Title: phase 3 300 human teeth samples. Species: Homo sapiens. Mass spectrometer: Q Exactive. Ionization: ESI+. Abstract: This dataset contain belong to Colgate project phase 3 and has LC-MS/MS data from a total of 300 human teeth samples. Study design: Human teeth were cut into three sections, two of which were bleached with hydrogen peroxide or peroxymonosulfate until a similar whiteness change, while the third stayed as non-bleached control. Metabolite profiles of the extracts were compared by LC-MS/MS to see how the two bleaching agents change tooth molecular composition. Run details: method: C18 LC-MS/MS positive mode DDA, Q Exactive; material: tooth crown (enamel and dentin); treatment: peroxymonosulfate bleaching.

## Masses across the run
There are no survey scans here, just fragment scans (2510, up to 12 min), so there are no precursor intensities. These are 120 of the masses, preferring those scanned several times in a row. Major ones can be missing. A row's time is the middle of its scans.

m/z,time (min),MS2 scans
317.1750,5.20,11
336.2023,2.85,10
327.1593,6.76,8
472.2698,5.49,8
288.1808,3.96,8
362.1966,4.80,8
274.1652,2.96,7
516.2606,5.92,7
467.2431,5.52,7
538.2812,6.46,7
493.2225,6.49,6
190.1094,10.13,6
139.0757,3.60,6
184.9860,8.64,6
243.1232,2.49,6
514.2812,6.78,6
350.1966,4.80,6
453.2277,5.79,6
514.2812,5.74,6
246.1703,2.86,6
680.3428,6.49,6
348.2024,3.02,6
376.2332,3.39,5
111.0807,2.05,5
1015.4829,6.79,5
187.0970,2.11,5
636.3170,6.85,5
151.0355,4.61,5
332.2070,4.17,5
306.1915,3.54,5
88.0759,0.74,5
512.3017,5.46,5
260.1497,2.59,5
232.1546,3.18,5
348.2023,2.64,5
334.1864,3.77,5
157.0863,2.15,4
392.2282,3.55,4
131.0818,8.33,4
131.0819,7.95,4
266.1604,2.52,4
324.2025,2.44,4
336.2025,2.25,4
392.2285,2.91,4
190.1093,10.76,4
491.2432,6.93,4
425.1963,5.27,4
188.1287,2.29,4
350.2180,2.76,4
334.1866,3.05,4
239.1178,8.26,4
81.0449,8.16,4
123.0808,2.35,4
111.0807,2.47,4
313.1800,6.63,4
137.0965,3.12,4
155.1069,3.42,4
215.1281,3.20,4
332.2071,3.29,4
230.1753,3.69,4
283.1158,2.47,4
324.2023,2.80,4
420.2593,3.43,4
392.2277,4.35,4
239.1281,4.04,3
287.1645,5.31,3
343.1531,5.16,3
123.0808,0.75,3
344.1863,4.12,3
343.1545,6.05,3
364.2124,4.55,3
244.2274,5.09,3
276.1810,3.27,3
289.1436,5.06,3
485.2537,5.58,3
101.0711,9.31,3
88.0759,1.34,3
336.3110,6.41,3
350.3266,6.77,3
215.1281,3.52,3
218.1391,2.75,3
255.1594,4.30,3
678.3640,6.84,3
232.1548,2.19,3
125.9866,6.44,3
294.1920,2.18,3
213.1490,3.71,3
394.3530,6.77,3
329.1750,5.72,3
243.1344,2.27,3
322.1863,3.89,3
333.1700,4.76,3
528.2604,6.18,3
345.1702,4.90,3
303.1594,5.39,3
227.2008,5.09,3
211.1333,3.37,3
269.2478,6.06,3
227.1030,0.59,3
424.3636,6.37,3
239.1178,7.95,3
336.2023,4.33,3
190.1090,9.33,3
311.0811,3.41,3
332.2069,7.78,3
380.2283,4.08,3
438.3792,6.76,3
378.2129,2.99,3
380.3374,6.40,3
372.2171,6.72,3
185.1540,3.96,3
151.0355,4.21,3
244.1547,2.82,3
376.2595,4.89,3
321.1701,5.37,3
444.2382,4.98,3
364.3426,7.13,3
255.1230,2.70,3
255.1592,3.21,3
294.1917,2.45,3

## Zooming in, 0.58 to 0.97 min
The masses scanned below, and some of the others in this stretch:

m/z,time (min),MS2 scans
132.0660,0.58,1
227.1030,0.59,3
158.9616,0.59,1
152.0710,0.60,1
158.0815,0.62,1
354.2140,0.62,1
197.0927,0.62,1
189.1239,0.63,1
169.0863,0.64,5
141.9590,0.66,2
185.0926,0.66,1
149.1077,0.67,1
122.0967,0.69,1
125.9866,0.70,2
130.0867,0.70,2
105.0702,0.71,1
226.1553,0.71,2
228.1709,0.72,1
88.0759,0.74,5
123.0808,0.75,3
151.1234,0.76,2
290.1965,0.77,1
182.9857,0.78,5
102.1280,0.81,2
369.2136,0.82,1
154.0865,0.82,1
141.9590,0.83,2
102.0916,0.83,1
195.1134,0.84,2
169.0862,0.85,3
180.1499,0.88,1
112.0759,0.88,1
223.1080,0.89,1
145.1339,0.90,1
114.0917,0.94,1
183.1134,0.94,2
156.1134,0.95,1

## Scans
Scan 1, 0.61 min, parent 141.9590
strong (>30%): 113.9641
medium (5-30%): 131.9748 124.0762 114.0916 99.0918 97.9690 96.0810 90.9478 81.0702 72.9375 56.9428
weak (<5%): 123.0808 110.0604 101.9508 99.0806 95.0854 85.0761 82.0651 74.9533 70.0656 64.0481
Likely iron adduct ion: FeC3H4NO2+.

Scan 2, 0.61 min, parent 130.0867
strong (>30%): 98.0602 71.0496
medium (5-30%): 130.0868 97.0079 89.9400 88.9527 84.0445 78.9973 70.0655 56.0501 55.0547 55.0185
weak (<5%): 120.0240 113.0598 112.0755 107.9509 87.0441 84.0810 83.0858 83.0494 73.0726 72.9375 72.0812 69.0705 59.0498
C6H12NO2+; most likely C6H11NO2 as [M+H]+. No structure assigned.
Fragment ions:
  55.0185 C3H3O+
  55.0547 C4H7+
  56.0501 C3H6N+
  70.0655 C4H8N+
  71.0496 C4H7O+
  84.0445 C4H6NO+
  98.0602 C5H8NO+
  130.0868 precursor

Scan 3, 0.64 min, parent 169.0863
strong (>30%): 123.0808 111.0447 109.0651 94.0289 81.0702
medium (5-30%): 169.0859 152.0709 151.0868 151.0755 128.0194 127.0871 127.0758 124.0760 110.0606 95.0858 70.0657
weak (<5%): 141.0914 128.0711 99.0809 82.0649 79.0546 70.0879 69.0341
Precursor loses C2H2O to 127.0758, C2H4O2 to 109.0651. By mass alone: 127.0871 C6H11N2O+, 127.0758 C7H11O2+, 124.0760 C7H10NO+, 111.0447 C6H7O2+, 110.0606 C6H8NO+, 109.0651 C7H9O+, 95.0858 C7H11+, 94.0289 C5H4NO+, 81.0702 C6H9+.

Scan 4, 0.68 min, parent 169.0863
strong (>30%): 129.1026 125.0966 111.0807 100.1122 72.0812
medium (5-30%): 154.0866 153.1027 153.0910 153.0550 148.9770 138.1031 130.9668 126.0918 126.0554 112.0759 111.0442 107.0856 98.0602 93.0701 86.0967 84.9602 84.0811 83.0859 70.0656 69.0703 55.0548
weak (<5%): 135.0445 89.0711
Precursor loses CO2 to 125.0966, C3H2O3 to 83.0859. By mass alone: 153.0550 C8H9O3+, 126.0554 C6H8NO2+, 125.0966 C8H13O+, 112.0759 C6H10NO+, 111.0807 C7H11O+, 111.0442 C6H7O2+, 107.0856 C8H11+, 98.0602 C5H8NO+, 93.0701 C7H9+, 83.0859 C6H11+, 69.0703 C5H9+, 55.0548 C4H7+.

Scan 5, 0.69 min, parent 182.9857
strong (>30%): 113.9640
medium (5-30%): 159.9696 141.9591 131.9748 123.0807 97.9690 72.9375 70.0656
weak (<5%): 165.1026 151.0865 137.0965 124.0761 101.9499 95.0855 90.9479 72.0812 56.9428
Reads as inorganic or metal-containing ion.

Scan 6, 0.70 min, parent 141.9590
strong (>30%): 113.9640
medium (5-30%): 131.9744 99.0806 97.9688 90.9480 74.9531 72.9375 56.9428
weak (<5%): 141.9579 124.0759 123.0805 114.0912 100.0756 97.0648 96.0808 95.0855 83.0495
Likely iron adduct ion: FeC3H4NO2+.

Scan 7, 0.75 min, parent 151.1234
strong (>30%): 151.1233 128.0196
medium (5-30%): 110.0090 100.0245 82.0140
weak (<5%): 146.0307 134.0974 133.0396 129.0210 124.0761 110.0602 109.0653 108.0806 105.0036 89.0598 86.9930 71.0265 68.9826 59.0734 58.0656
Ion formula C9H15N2+; adduct and structure open. This scan alone may not settle the call.

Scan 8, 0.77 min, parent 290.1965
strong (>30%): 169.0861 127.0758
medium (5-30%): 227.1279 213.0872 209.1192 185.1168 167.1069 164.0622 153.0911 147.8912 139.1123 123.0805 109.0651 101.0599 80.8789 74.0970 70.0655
Tentative composition C14H28NO5+. Some main peaks are unassigned, so the spectrum may be mixed.

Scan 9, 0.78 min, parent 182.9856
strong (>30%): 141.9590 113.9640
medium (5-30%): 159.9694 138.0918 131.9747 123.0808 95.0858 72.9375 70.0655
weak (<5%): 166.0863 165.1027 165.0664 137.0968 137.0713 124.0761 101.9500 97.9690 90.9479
Likely iron adduct ion: FeC5H7N2O2+.

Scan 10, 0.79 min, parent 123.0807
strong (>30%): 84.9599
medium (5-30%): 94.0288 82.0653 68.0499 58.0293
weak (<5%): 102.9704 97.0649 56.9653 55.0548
Ion formula C8H11O+; adduct and structure open. This scan alone may not settle the call. Some main peaks are unassigned, so the spectrum may be mixed.

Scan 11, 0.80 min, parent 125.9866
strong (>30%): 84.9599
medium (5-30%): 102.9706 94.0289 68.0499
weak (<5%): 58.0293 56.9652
Likely calcium adduct ion: CaC3H4NO2+.

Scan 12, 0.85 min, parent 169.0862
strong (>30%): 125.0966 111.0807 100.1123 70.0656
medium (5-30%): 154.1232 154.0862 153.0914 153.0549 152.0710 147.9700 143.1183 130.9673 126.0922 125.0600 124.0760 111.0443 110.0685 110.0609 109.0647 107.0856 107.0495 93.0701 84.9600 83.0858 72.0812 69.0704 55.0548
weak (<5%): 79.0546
Precursor loses CO2 to 125.0966, C3H2O3 to 83.0858. By mass alone: 153.0549 C8H9O3+, 125.0966 C8H13O+, 125.0600 C7H9O2+, 124.0760 C7H10NO+, 111.0807 C7H11O+, 111.0443 C6H7O2+, 110.0609 C6H8NO+, 109.0647 C7H9O+, 107.0856 C8H11+, 107.0495 C7H7O+, 93.0701 C7H9+, 83.0858 C6H11+, 69.0704 C5H9+, 55.0548 C4H7+.

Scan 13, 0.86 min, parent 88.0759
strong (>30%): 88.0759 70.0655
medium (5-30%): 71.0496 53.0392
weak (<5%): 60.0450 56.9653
C4H10NO+; most likely C4H9NO as [M+H]+. No structure assigned. This scan alone may not settle the call.
Structure candidates for C4H9NO [M+H]+, most likely first:
  12% 3-iminobutan-2-ol, CC(=N)C(C)O
  7% 4-iminobutan-2-ol, CC(O)CC=N
  5% 4-iminobutan-1-ol, N=CCCCO
  76% something else
Fragment ions:
  53.0392 C4H5+
  70.0655 C4H8N+
  71.0496 C4H7O+
  88.0759 precursor

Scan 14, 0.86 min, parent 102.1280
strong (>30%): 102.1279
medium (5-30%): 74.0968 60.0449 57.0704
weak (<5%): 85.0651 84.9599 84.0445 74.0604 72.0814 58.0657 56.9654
Tentatively Triethylamine, CCN(CC)CC (C6H15N, [M+H]+). Likely class: Organonitrogen compounds. This scan alone may not settle the call.
Structure candidates for C6H15N [M+H]+, most likely first:
  64% Triethylamine, CCN(CC)CC
  3% N,N-dimethylbutylamine, CCCCN(C)C
  33% something else
Fragment ions:
  57.0704 C4H9+
  58.0657 C3H8N+
  72.0814 C4H10N+
  74.0968 C4H12N+
  102.1279 precursor

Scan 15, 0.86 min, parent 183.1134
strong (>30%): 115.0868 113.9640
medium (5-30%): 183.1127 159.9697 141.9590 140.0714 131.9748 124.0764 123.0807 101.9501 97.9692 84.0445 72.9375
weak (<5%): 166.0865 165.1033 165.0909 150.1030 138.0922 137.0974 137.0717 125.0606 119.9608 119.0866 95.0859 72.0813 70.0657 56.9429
Ion formula C9H15N2O2+; adduct and structure open. This scan alone may not settle the call. Some main peaks are unassigned, so the spectrum may be mixed.

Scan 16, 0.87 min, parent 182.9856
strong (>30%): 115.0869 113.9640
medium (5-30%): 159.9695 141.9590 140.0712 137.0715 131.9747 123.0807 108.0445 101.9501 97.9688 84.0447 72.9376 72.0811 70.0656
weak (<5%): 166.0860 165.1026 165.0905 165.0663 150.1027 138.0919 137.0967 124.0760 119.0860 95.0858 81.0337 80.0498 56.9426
Likely iron adduct ion: FeC5H7N2O2+.

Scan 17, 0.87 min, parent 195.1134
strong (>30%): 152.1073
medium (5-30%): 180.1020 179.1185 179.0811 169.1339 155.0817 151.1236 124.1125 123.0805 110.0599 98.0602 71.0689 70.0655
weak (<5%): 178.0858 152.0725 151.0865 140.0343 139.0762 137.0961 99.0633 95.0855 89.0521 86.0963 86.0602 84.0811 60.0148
Tentative composition C10H15N2O2+.
Fragment ions:
  70.0655 C4H8N+
  84.0811 C5H10N+
  95.0855 C7H11+
  98.0602 C5H8NO+
  110.0599 C6H8NO+
  124.1125 C8H14N+
  137.0961 C9H13O+
  139.0762 C8H11O2+
  151.0865 C8H11N2O+
  151.1236 C9H15N2+
  152.1073 C9H14NO+
  155.0817 C7H11N2O2+
  178.0858 C10H12NO2+
  179.0811 C9H11N2O2+

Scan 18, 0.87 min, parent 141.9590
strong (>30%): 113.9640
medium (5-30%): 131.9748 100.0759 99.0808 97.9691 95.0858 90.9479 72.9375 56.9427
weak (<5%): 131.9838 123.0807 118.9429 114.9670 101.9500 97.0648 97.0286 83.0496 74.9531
Likely iron adduct ion: FeC3H4NO2+.

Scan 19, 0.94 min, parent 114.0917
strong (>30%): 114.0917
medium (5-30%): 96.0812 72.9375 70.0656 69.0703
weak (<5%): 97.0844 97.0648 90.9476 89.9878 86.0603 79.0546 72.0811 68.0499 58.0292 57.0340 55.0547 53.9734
Ion formula C6H12NO+; adduct and structure open.
Fragment ions:
  55.0547 C4H7+
  57.0340 C3H5O+
  58.0292 C2H4NO+
  68.0499 C4H6N+
  69.0703 C5H9+
  70.0656 C4H8N+
  72.0811 C4H10N+
  79.0546 C6H7+
  86.0603 C4H8NO+
  96.0812 C6H10N+
  97.0648 C6H9O+
  114.0917 precursor

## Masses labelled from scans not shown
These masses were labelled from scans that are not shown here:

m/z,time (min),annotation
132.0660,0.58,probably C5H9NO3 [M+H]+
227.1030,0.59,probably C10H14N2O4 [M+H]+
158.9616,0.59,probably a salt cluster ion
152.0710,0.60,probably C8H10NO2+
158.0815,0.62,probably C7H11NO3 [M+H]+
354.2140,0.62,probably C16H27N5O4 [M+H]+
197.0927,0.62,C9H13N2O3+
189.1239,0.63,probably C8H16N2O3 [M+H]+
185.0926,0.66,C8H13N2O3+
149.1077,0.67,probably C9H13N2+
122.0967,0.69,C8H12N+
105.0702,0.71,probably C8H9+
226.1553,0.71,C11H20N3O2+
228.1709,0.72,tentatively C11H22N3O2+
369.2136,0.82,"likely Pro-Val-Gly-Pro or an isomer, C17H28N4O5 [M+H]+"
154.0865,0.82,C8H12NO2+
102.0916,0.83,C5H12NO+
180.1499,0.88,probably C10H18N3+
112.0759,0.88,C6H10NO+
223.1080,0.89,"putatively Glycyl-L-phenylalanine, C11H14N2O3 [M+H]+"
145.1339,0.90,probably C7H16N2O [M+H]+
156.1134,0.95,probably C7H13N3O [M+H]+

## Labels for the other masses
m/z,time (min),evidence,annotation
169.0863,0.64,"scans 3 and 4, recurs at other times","no label (perhaps background, or a peak's tail)"
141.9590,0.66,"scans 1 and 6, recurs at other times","probably an iron adduct ion (perhaps background, or a peak's tail)"
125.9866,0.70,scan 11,probably a calcium adduct ion
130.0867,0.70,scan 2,probably C6H11NO2 [M+H]+
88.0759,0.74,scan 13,probably C4H9NO [M+H]+
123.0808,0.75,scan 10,probably C8H11O+ (the spectrum may be mixed)
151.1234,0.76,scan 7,probably C9H15N2+
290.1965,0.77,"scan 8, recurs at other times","tentatively C14H28NO5+ (the spectrum may be mixed) (perhaps background, or a peak's tail)"
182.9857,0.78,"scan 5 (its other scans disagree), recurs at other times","probably an inorganic or metal-containing ion (perhaps background, or a peak's tail)"
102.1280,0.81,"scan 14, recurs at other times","tentatively Triethylamine, C6H15N [M+H]+, usually a lab contaminant (perhaps background, or a peak's tail)"
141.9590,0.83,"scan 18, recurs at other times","probably an iron adduct ion (perhaps background, or a peak's tail)"
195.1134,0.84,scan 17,tentatively C10H15N2O2+
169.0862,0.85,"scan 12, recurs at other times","no label (perhaps background, or a peak's tail)"
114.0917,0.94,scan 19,C6H12NO+
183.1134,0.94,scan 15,probably C9H15N2O2+ (the spectrum may be mixed)